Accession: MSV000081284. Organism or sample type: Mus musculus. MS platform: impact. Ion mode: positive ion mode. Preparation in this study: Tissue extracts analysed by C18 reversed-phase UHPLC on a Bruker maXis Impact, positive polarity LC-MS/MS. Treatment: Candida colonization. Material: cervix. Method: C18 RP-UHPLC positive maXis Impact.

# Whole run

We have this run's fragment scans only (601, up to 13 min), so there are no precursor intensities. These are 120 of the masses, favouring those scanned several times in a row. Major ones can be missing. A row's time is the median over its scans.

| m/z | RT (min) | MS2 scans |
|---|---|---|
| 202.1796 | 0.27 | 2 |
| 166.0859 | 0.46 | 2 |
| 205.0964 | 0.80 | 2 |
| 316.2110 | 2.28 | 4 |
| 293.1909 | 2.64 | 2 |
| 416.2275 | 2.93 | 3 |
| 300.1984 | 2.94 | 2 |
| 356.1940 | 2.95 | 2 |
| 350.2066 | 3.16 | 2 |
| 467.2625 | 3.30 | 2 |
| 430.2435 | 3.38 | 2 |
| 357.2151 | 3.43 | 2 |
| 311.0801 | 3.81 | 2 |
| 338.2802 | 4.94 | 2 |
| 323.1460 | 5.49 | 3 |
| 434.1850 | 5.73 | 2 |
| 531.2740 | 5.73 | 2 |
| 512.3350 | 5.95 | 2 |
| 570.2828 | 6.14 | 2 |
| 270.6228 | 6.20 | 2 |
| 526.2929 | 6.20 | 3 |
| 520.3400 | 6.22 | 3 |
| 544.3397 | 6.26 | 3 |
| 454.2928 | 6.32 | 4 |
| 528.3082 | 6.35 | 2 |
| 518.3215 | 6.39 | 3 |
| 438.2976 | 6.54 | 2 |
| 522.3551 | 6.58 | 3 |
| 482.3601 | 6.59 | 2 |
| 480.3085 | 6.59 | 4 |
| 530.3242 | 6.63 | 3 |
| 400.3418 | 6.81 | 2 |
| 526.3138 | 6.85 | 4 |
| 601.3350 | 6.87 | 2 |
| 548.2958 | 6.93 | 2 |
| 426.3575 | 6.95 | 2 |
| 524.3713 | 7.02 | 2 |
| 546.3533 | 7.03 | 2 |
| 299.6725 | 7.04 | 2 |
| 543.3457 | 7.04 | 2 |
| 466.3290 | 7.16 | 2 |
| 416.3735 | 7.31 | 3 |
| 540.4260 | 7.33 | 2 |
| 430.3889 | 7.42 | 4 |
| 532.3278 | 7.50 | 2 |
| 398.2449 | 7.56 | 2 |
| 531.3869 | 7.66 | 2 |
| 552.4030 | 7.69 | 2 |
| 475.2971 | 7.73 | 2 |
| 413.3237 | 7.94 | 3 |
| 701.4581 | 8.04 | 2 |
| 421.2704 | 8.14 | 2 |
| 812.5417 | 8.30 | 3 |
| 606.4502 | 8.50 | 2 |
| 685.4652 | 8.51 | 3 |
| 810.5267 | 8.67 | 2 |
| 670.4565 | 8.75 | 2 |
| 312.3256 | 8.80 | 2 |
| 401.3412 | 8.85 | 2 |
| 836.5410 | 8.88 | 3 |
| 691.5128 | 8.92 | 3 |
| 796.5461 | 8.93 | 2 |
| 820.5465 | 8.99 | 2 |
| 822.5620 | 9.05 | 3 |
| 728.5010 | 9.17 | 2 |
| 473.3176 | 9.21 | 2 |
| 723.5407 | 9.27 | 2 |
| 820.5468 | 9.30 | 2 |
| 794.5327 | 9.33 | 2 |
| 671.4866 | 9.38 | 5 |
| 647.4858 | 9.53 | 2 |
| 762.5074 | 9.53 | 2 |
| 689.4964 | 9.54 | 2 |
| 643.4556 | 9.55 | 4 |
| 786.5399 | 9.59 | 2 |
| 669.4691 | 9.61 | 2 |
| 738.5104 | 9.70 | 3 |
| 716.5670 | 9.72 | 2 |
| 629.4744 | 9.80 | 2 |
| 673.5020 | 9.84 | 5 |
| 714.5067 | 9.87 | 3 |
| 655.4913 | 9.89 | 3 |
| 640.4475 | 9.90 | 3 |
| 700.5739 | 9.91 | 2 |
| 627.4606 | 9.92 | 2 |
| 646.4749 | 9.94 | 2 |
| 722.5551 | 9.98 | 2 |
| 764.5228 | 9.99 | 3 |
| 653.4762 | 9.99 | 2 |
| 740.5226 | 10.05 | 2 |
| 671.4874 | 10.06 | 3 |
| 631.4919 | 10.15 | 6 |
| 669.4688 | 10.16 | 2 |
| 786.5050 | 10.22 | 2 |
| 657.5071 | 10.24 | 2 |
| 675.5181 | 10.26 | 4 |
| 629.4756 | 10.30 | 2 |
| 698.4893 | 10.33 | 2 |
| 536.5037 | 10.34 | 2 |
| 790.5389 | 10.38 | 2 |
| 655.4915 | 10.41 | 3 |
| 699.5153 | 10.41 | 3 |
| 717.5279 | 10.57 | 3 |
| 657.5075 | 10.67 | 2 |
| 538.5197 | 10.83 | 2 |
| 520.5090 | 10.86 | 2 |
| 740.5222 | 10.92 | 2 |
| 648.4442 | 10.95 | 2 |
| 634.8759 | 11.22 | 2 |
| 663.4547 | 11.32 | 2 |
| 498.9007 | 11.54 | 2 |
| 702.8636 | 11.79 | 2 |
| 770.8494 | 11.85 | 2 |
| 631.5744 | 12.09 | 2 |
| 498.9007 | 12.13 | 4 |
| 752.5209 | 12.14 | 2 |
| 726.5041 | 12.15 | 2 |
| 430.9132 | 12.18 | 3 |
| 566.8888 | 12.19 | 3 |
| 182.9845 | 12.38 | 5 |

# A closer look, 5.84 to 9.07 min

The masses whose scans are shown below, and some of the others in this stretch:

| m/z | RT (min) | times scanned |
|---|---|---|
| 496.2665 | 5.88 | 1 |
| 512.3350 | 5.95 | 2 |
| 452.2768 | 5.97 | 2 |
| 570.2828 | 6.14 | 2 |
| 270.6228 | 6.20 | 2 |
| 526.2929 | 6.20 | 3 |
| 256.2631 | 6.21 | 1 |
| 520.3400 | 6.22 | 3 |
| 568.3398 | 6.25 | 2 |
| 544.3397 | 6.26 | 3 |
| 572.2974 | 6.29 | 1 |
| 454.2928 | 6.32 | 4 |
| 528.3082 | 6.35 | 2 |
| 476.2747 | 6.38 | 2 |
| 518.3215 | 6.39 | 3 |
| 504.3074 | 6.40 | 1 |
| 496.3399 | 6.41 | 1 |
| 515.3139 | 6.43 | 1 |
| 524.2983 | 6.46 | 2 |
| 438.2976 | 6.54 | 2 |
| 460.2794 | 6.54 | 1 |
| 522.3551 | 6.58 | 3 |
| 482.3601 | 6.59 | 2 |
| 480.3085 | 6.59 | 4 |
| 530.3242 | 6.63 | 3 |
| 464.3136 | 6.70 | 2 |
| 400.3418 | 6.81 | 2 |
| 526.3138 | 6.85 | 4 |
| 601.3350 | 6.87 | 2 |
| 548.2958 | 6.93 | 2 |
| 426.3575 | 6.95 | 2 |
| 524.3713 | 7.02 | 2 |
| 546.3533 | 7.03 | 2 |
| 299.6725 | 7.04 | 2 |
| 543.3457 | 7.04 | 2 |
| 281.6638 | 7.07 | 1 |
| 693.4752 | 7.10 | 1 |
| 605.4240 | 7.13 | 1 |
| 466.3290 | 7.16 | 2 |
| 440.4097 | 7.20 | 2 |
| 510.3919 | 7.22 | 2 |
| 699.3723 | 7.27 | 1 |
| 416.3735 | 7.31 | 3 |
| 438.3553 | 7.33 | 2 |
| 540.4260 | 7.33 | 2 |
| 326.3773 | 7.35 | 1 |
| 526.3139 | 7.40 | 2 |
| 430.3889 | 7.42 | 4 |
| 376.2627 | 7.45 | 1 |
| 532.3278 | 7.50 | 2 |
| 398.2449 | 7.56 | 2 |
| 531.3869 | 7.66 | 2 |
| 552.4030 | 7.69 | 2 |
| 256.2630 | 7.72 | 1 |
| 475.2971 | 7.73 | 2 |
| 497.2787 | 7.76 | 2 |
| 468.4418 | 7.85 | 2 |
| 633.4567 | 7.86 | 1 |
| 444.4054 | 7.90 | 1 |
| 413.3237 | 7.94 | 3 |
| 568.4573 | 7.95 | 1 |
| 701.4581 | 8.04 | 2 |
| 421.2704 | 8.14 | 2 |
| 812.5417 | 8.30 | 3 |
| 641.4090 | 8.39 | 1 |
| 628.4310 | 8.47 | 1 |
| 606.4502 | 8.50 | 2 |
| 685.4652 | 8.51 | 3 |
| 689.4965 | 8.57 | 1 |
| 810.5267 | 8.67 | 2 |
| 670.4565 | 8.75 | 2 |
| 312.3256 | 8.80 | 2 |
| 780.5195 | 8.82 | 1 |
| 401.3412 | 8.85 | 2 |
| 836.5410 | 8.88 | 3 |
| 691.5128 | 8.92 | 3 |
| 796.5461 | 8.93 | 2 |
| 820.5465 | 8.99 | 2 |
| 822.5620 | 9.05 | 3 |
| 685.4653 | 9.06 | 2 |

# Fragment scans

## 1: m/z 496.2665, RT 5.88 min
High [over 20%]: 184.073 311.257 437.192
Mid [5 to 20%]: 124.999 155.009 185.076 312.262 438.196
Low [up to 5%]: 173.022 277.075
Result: A weak lead: LPS 16:1, C22H42NO9P, [M+H]+. (p = 0.56).
Assigned peaks:
  124.999 C2H6O4P+
  311.257 C19H35O3+
  437.192 C19H34O9P+ (C3H9N lost)

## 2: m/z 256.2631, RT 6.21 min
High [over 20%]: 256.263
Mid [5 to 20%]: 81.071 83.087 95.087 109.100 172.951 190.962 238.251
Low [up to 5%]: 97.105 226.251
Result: Ion formula probably C16H34NO+. The call may need more than this one scan.

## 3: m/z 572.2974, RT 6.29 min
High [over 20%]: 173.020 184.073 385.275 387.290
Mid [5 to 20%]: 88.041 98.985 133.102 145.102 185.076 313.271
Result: A weak lead: LPS 22:5, C28H46NO9P, [M+H]+. (p = 0.52).
Assigned peaks:
  98.985 H4O4P+
  173.020 C3H10O6P+
  385.275 C25H37O3+
  387.290 C25H39O3+

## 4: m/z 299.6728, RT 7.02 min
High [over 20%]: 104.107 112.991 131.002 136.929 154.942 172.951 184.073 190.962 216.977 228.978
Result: No confident formula. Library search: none.

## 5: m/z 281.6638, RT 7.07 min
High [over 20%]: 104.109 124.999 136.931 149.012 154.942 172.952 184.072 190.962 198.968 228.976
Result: Likely inorganic or metal-containing ion. This scan alone may not settle the call. (p = 0.70)

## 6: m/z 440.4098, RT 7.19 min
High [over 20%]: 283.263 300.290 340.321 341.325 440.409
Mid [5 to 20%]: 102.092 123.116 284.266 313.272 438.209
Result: C27H54NO3+; most likely C27H53NO3 as [M+H]+. No structure assigned. This scan alone may not settle the call. (p = 0.90).
Assigned peaks:
  102.092 C5H12NO+
  123.116 C9H15+
  283.263 C18H35O2+
  300.290 C18H38NO2+
  340.321 C21H42NO2+
  440.409 precursor
Chance of each structure for C27H53NO3 [M+H]+:
  CCCCCCCCCCCCCCCC(=O)OCCN1C(C)(C)CC(O)CC1(C)C (in silico), p=0.19
  something else, p=0.81

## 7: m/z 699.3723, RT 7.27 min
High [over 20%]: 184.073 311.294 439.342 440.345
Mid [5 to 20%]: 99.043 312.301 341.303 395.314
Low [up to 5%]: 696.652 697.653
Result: Candidate ion formulas, none certain: C38H50F3N4O5+, score 0.45; C37H56NaO11+, score 0.13. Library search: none.

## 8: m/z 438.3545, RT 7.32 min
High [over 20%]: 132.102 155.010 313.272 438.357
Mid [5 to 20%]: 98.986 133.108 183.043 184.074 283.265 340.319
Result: C24H49NNaO4+; most likely C24H49NO4 as [M+Na]+. No structure assigned.

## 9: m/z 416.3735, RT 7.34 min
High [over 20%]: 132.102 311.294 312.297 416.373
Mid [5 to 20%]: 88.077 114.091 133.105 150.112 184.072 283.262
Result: Elutes with scan 8, and the two masses fit one molecule, C24H49NO4, as [M+Na]+ there and [M+H]+ here. Tentatively CCCCCCCCCCCCCCCCCC(=O)OCCN(CCO)CCO or a related isomer (C24H49NO4, [M+H]+). (p = 0.62). Class: Fatty Acyls.
Assigned peaks:
  88.077 C4H10NO+
  114.091 C6H12NO+
  132.102 C6H14NO2+
  150.112 C6H16NO3+
  283.262 C18H35O2+
  311.294 C20H39O2+
  416.373 precursor

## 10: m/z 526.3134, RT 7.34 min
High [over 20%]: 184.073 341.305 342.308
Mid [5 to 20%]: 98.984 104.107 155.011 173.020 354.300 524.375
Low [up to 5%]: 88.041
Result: A weak lead: LPS 18:0, C24H48NO9P, [M+H]+. (p = 0.57).
Assigned peaks:
  98.984 H4O4P+
  104.107 C5H14NO+
  155.011 C3H8O5P+
  173.020 C3H10O6P+
  341.305 C21H41O3+
  354.300 C21H40NO3+

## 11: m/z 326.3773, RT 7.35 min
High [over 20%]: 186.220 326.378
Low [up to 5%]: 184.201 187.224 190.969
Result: The ion is C22H48N+. This scan alone may not settle the call.

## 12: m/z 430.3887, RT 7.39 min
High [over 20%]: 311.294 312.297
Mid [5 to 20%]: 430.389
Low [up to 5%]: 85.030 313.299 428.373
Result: Tentatively bis(2-hydroxyethyl)-methyl-(2-octadecanoyloxyethyl)azanium, CCCCCCCCCCCCCCCCCC(=O)OCC[N+](C)(CCO)CCO or a related isomer (C25H52NO4, [M]+). (p = 0.62).
Assigned peaks:
  311.294 C20H39O2+
  430.389 precursor

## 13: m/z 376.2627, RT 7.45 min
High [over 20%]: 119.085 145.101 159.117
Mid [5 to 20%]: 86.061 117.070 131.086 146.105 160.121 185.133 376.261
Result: Ion formula probably C26H34NO+. (p = 0.58).
Assigned peaks:
  86.061 C4H8NO+
  117.070 C9H9+
  119.085 C9H11+
  131.086 C10H11+
  145.101 C11H13+
  159.117 C12H15+
  185.133 C14H17+
  376.261 precursor

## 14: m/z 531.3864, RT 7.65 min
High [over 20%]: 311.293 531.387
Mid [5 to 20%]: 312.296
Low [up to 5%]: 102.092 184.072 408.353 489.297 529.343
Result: Ion formula probably C27H56NaO8+. Another ion of the same compound would help confirm this.

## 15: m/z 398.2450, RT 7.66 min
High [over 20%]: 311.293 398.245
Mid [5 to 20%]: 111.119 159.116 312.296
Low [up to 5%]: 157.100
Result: The ion is C26H33NNaO+. Another ion of the same compound would help confirm this.

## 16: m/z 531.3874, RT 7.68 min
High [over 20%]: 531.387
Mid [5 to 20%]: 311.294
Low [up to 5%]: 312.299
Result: Ion formula probably C27H56NaO8+. Another ion of the same compound would help confirm this. (p = 0.74).
Assigned peaks:
  311.294 C20H39O2+
  531.387 precursor

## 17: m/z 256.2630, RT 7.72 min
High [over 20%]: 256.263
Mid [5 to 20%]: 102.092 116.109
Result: C16H34NO+; most likely C16H33NO as [M+H]+. No structure assigned. This scan alone may not settle the call. (p = 0.76).
Assigned peaks:
  102.092 C5H12NO+
  256.263 precursor
Chance of each structure for C16H33NO [M+H]+:
  Palmitamide, CCCCCCCCCCCCCCCC(N)=O, p=0.25
  something else, p=0.75

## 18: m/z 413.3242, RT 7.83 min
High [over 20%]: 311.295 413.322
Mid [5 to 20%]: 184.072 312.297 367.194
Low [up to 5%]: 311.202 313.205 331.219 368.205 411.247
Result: Candidate ion formulas, none certain: C24H45O5+, score 0.18. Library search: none.

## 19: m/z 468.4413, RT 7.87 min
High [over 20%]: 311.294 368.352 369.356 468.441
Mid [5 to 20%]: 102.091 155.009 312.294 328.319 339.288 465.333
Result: Tentatively CCCCCCCCCCCCCCCCCC(=O)OCCN1C(C)(C)CC(O)CC1(C)C or a related isomer (C29H57NO3, [M+H]+). (p = 0.62).
Assigned peaks:
  102.091 C5H12NO+
  311.294 C20H39O2+
  339.288 C21H39O3+
  368.352 C23H46NO2+
  468.441 precursor

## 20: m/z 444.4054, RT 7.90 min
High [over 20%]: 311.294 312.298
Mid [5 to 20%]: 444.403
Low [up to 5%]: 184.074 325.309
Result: Ion formula probably C26H54NO4+. (p = 0.68).
Assigned peaks:
  311.294 C20H39O2+
  444.403 precursor
Chance of each structure for C26H54NO4 [M]+:
  CCCCCCCCCCCCCCCCCC(=O)OCC[N+](C)(C)CCOCCO (in silico), p=0.11
  something else, p=0.89

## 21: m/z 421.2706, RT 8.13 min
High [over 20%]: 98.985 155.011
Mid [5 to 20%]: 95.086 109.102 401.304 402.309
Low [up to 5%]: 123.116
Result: C21H42O6P+; most likely C21H41O6P as [M+H]+. No structure assigned. (p = 0.74).
Assigned peaks:
  95.086 C7H11+
  109.102 C8H13+
  155.011 C3H8O5P+

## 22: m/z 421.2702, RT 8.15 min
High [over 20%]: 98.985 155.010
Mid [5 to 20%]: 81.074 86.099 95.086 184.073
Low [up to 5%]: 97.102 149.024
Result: Ion formula probably C21H42O6P+. (p = 0.74).
Assigned peaks:
  95.086 C7H11+
  97.102 C7H13+
  149.024 C8H5O3+
  155.010 C3H8O5P+
Chance of each structure for C21H41O6P [M+H]+:
  CPA(18:0/0:0), CCCCCCCCCCCCCCCCCC(=O)OCC1COP(=O)(O)O1, p=0.41
  something else, p=0.59

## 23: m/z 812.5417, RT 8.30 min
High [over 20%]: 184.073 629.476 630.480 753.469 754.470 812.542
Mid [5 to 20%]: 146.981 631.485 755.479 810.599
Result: Ion formula probably C42H80NNaO10P+. (p = 0.62).
Assigned peaks:
  146.981 C2H5NaO4P+
  753.469 C39H71NaO10P+ (C3H9N lost)
  812.542 precursor

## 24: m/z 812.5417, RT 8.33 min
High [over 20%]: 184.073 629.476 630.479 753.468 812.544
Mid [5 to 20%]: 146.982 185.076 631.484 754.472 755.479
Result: Ion formula probably C42H80NNaO10P+. (p = 0.62).
Assigned peaks:
  146.982 C2H5NaO4P+
  753.468 C39H71NaO10P+ (C3H9N lost)
  812.544 precursor

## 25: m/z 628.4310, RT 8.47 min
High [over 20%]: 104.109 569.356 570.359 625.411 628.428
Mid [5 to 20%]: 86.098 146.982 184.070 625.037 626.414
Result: C32H64NNaO7P+; most likely C32H64NO7P as [M+Na]+. No structure assigned. (p = 0.71). Class: Glycerophospholipids. This scan alone may not settle the call.
Assigned peaks:
  146.982 C2H5NaO4P+
  569.356 C29H55NaO7P+ (C3H9N lost)
  628.428 precursor

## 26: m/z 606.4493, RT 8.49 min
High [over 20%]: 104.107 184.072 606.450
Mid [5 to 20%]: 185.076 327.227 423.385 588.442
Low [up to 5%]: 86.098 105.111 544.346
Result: Elutes with scan 25, and together they fit one molecule, C32H64NO7P, as [M+Na]+ there and [M+H]+ here. [M+H]+ of LPC 24:1, C32H64NO7P (rule-based lipid annotation). The chain is known only by its carbons and double bonds.
Assigned peaks:
  104.107 C5H14NO+
  423.385 C27H51O3+
  606.450 precursor

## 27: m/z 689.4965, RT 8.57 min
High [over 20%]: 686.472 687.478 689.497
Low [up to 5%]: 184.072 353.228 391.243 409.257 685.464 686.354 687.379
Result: Ion formula probably C39H70NaO8+. The call may need more than this one scan.

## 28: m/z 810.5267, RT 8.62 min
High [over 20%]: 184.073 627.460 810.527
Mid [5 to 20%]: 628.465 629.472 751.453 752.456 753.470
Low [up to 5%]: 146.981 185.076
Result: Tentatively CCCCCC(=O)C=CC=CCCCCCCCC(=O)OCC(COP(=O)(O)OCC[N+](C)(C)C)OC(=O)CCCCCCCCc1oc(CCC)c(C)c1C or a related isomer (C44H76NO10P, [M+H]+). This scan alone may not settle the call. (p = 0.51).
Assigned peaks:
  751.453 C41H68O10P+ (C3H9N lost)
  753.470 C41H70O10P+ (C3H7N lost)
  810.527 precursor

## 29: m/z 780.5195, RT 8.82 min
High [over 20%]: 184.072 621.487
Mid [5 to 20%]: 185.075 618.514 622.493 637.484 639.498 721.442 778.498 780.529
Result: Ion formula probably C43H75NO9P+. (p = 0.56).
Assigned peaks:
  639.498 C41H67O5+
  721.442 C40H66O9P+ (C3H9N lost)

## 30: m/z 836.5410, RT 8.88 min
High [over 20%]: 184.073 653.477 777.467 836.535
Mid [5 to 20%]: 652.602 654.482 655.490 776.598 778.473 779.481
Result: C46H79NO10P+; most likely C46H78NO10P as [M+H]+. No structure assigned. This scan alone may not settle the call. (p = 0.72).
Assigned peaks:
  652.602 C44H78NO2+
  655.490 C34H72O9P+
  777.467 C43H70O10P+ (C3H9N lost)
  836.535 precursor

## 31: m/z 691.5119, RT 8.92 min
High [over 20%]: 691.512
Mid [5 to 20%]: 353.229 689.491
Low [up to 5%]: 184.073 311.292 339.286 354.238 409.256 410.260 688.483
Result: Ion formula probably C39H72NaO8+. This scan alone may not settle the call.

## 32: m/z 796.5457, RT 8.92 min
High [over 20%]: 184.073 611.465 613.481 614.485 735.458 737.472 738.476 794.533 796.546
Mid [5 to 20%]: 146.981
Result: Ion formula probably C42H80NNaO9P+. (p = 0.64).
Assigned peaks:
  146.981 C2H5NaO4P+
  737.472 C39H71NaO9P+ (C3H9N lost)
  796.546 precursor

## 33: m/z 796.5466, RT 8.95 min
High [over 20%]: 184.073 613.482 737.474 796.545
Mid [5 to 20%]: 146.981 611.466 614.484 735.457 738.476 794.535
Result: Ion formula probably C42H80NNaO9P+. (p = 0.64).
Assigned peaks:
  146.981 C2H5NaO4P+
  737.474 C39H71NaO9P+ (C3H9N lost)
  796.545 precursor

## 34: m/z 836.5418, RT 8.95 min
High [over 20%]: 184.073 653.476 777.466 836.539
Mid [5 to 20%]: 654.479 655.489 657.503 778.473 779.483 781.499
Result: Ion formula probably C44H80NNaO10P+. Another ion of the same compound would help confirm this. (p = 0.80).
Assigned peaks:
  777.466 C41H71NaO10P+ (C3H9N lost)
  778.473 C41H72NaO10P+•
  779.483 C41H73NaO10P+ (C3H7N lost)
  836.539 precursor

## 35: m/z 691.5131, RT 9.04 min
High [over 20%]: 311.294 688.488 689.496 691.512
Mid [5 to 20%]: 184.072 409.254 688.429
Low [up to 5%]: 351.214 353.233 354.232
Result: Ion formula probably C39H72NaO8+. This scan alone may not settle the call.

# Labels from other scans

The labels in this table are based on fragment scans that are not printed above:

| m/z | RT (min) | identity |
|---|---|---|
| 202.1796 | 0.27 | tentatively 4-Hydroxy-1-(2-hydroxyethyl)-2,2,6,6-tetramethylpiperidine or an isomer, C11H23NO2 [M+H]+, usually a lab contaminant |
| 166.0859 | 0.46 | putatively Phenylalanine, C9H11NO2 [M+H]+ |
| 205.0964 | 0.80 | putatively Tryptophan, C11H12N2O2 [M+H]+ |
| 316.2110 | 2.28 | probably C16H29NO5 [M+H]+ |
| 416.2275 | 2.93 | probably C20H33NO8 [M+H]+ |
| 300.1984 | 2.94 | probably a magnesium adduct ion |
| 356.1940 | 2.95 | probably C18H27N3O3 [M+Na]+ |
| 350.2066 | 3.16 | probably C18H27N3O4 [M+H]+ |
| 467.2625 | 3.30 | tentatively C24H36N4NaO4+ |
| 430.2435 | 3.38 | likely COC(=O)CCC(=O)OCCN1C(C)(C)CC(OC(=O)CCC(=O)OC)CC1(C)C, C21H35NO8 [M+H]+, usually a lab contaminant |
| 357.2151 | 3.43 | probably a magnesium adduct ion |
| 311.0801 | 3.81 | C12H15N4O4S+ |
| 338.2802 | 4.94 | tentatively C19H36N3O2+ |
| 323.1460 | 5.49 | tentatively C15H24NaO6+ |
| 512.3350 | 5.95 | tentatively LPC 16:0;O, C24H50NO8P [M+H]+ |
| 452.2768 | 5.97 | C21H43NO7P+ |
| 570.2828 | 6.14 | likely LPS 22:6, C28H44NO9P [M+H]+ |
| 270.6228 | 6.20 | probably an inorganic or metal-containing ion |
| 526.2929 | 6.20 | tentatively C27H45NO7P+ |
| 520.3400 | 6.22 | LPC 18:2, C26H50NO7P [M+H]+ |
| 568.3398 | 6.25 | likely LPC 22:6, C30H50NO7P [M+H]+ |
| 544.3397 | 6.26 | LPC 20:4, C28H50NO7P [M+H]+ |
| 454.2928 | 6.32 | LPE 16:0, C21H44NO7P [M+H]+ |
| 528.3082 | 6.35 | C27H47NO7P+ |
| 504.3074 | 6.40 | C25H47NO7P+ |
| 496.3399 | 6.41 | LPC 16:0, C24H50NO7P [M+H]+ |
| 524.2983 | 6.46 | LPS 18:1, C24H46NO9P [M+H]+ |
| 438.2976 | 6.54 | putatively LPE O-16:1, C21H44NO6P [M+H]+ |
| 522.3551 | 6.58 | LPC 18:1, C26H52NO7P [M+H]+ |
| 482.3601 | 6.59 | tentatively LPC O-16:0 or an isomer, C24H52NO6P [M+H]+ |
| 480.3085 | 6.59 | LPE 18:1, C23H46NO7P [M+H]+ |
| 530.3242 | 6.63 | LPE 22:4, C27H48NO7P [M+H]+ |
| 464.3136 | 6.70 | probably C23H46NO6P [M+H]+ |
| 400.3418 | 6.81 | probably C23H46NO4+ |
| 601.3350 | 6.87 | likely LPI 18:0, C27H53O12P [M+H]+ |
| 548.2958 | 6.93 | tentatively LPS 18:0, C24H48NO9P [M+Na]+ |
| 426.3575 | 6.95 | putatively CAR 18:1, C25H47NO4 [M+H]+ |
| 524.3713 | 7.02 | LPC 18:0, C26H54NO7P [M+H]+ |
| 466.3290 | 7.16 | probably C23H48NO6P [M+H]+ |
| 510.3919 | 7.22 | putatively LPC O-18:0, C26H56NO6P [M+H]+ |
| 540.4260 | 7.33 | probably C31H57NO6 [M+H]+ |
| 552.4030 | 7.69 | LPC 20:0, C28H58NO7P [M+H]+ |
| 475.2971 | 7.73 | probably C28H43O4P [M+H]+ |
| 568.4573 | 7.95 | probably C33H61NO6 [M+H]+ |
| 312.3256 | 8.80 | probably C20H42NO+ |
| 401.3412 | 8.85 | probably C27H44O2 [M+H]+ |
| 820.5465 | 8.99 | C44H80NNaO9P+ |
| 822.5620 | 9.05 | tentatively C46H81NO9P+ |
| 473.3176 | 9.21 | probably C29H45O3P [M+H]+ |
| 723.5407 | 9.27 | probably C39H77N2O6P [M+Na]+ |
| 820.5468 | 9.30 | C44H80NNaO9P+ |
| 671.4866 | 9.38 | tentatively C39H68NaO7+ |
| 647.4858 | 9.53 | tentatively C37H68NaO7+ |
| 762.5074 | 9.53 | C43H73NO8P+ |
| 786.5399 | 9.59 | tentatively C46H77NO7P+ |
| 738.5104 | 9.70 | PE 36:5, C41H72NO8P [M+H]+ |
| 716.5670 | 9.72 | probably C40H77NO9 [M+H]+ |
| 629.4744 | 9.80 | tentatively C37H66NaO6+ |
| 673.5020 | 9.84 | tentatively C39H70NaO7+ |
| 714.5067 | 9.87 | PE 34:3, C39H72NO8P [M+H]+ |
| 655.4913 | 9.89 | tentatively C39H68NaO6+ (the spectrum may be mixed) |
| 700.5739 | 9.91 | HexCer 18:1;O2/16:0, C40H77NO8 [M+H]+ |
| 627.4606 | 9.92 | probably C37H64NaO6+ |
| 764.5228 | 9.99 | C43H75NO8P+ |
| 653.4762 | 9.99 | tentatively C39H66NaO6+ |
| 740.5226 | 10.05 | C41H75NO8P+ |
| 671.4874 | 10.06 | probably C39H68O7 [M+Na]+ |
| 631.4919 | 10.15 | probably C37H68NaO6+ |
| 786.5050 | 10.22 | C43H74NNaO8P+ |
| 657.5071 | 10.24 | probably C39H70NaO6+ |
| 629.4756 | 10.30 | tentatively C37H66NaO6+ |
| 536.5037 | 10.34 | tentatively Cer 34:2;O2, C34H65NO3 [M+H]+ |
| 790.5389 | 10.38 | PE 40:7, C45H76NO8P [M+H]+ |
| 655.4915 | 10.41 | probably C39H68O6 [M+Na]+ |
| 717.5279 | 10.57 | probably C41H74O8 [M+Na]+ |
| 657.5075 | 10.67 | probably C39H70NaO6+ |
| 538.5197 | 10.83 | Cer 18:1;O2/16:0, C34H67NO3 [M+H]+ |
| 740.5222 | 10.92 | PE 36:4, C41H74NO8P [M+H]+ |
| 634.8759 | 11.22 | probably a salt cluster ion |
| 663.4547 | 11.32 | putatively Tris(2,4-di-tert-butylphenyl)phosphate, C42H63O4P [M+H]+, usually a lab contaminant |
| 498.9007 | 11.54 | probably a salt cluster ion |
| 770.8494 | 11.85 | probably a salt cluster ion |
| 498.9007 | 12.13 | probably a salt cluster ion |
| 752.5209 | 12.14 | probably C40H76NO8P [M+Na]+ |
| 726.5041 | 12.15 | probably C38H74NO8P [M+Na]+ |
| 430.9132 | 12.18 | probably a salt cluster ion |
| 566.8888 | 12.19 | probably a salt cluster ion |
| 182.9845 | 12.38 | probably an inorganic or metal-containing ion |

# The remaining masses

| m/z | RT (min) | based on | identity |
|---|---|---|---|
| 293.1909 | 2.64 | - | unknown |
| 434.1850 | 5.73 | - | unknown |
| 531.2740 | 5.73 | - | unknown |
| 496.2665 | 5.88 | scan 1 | tentatively LPS 16:1, C22H42NO9P [M+H]+ |
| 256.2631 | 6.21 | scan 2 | tentatively C16H34NO+ |
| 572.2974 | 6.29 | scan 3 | tentatively LPS 22:5, C28H46NO9P [M+H]+ |
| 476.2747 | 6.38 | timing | probably [M+Na]+ of the molecule that gives 454.2928 (LPE 16:0) |
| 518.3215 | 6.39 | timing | probably [M+Na]+ of the molecule that gives 496.3399 (LPC 16:0) |
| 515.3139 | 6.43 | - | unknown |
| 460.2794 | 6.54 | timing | probably [M+Na]+ of the molecule that gives 438.2976 (putatively LPE O-16:1) |
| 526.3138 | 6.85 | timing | probably [M+H]+ of the molecule that gives 548.2958 (tentatively LPS 18:0) |
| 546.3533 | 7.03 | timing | probably [M+Na]+ of the molecule that gives 524.3713 (LPC 18:0) |
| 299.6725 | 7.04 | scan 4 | unknown |
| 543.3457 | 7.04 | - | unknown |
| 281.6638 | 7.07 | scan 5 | probably an inorganic or metal-containing ion |
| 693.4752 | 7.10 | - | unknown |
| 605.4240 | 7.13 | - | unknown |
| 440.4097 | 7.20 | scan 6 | probably C27H53NO3 [M+H]+ |
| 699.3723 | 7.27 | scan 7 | unknown |
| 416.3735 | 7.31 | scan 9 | tentatively CCCCCCCCCCCCCCCCCC(=O)OCCN(CCO)CCO or an isomer, C24H49NO4 [M+H]+, usually a lab contaminant |
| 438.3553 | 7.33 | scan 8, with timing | probably [M+Na]+ of the molecule that gives 416.3735 (tentatively CCCCCCCCCCCCCCCCCC(=O)OCCN(CCO)CCO or an isomer), usually a lab contaminant |
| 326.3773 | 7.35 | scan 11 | probably C22H48N+ |
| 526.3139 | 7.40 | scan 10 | tentatively LPS 18:0, C24H48NO9P [M+H]+ |
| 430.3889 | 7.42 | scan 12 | tentatively bis(2-hydroxyethyl)-methyl-(2-octadecanoyloxyethyl)azanium or an isomer, C25H52NO4 [M]+, usually a lab contaminant |
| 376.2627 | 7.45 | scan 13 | tentatively C26H34NO+ |
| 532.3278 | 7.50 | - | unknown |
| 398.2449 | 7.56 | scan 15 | probably C26H33NNaO+ |
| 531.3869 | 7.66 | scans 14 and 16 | tentatively C27H56NaO8+ |
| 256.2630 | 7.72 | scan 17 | probably C16H33NO [M+H]+ |
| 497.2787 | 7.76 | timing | probably [M+Na]+ of the molecule that gives 475.2971 (C28H43O4P) |
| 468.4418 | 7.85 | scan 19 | tentatively CCCCCCCCCCCCCCCCCC(=O)OCCN1C(C)(C)CC(O)CC1(C)C or an isomer, C29H57NO3 [M+H]+, usually a lab contaminant |
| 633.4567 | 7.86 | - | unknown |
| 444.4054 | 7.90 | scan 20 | tentatively C26H54NO4+ |
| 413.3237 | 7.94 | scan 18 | unknown |
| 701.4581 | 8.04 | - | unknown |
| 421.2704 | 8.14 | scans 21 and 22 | probably C21H41O6P [M+H]+ |
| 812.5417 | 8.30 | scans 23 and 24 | tentatively C42H80NNaO10P+ |
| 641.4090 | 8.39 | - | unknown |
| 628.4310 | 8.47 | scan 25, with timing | probably [M+Na]+ of the molecule that gives 606.4502 (LPC 24:1) |
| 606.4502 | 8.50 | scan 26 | LPC 24:1, C32H64NO7P [M+H]+ |
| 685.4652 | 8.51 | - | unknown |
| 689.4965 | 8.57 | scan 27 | tentatively C39H70NaO8+ |
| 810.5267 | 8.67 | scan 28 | tentatively CCCCCC(=O)C=CC=CCCCCCCCC(=O)OCC(COP(=O)(O)OCC[N+](C)(C)C)OC(=O)CCCCCCCCc1oc(CCC)c(C)c1C or an isomer, C44H76NO10P [M+H]+ |
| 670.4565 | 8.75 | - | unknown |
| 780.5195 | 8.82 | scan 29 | tentatively C43H75NO9P+ |
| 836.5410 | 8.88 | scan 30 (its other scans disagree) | probably C46H78NO10P [M+H]+ |
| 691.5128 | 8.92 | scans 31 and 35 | tentatively C39H72NaO8+ |
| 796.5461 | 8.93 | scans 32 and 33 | tentatively C42H80NNaO9P+ |
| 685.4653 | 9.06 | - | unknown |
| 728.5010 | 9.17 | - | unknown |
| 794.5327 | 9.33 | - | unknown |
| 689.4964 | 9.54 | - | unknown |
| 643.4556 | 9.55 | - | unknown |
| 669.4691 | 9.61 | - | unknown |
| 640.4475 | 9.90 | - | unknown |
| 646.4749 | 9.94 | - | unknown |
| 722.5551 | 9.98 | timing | probably [M+Na]+ of the molecule that gives 700.5739 (HexCer 18:1;O2/16:0) |
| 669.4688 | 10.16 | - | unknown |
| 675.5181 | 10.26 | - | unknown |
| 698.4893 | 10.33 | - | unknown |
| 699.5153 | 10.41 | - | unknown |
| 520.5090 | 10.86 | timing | probably [M+H-H2O]+ of the molecule that gives 538.5197 (Cer 18:1;O2/16:0) |
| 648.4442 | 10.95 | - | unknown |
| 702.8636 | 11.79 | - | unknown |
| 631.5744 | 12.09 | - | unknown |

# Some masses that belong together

- At 6.32 min, 2 masses probably come from one molecule, LPE 16:0 (C21H44NO7P): 454.2928 [M+H]+ and 476.2747 [M+Na]+.
- At 6.41 min, 2 masses probably come from one molecule, LPC 16:0 (C24H50NO7P): 496.3399 [M+H]+ and 518.3215 [M+Na]+.
- At 6.54 min, 2 masses probably come from one molecule, putatively LPE O-16:1 (C21H44NO6P): 438.2976 [M+H]+ and 460.2794 [M+Na]+.
- At 6.93 min, 2 masses probably come from one molecule, tentatively LPS 18:0 (C24H48NO9P): 548.2958 [M+Na]+ and 526.3138 [M+H]+.
- At 7.02 min, 2 masses probably come from one molecule, LPC 18:0 (C26H54NO7P): 524.3713 [M+H]+ and 546.3533 [M+Na]+.
- At 7.31 min, 2 masses probably come from one molecule, tentatively CCCCCCCCCCCCCCCCCC(=O)OCCN(CCO)CCO or an isomer (C24H49NO4), usually a lab contaminant: 416.3735 [M+H]+ and 438.3553 [M+Na]+.
- At 7.73 min, 2 masses probably come from one molecule, C28H43O4P: 475.2971 [M+H]+ and 497.2787 [M+Na]+.
- At 8.50 min, 2 masses probably come from one molecule, LPC 24:1 (C32H64NO7P): 606.4502 [M+H]+ and 628.4310 [M+Na]+.
- At 9.91 min, 2 masses probably come from one molecule, HexCer 18:1;O2/16:0 (C40H77NO8): 700.5739 [M+H]+ and 722.5551 [M+Na]+.
- At 10.83 min, 2 masses probably come from one molecule, Cer 18:1;O2/16:0 (C34H67NO3): 538.5197 [M+H]+ and 520.5090 [M+H-H2O]+.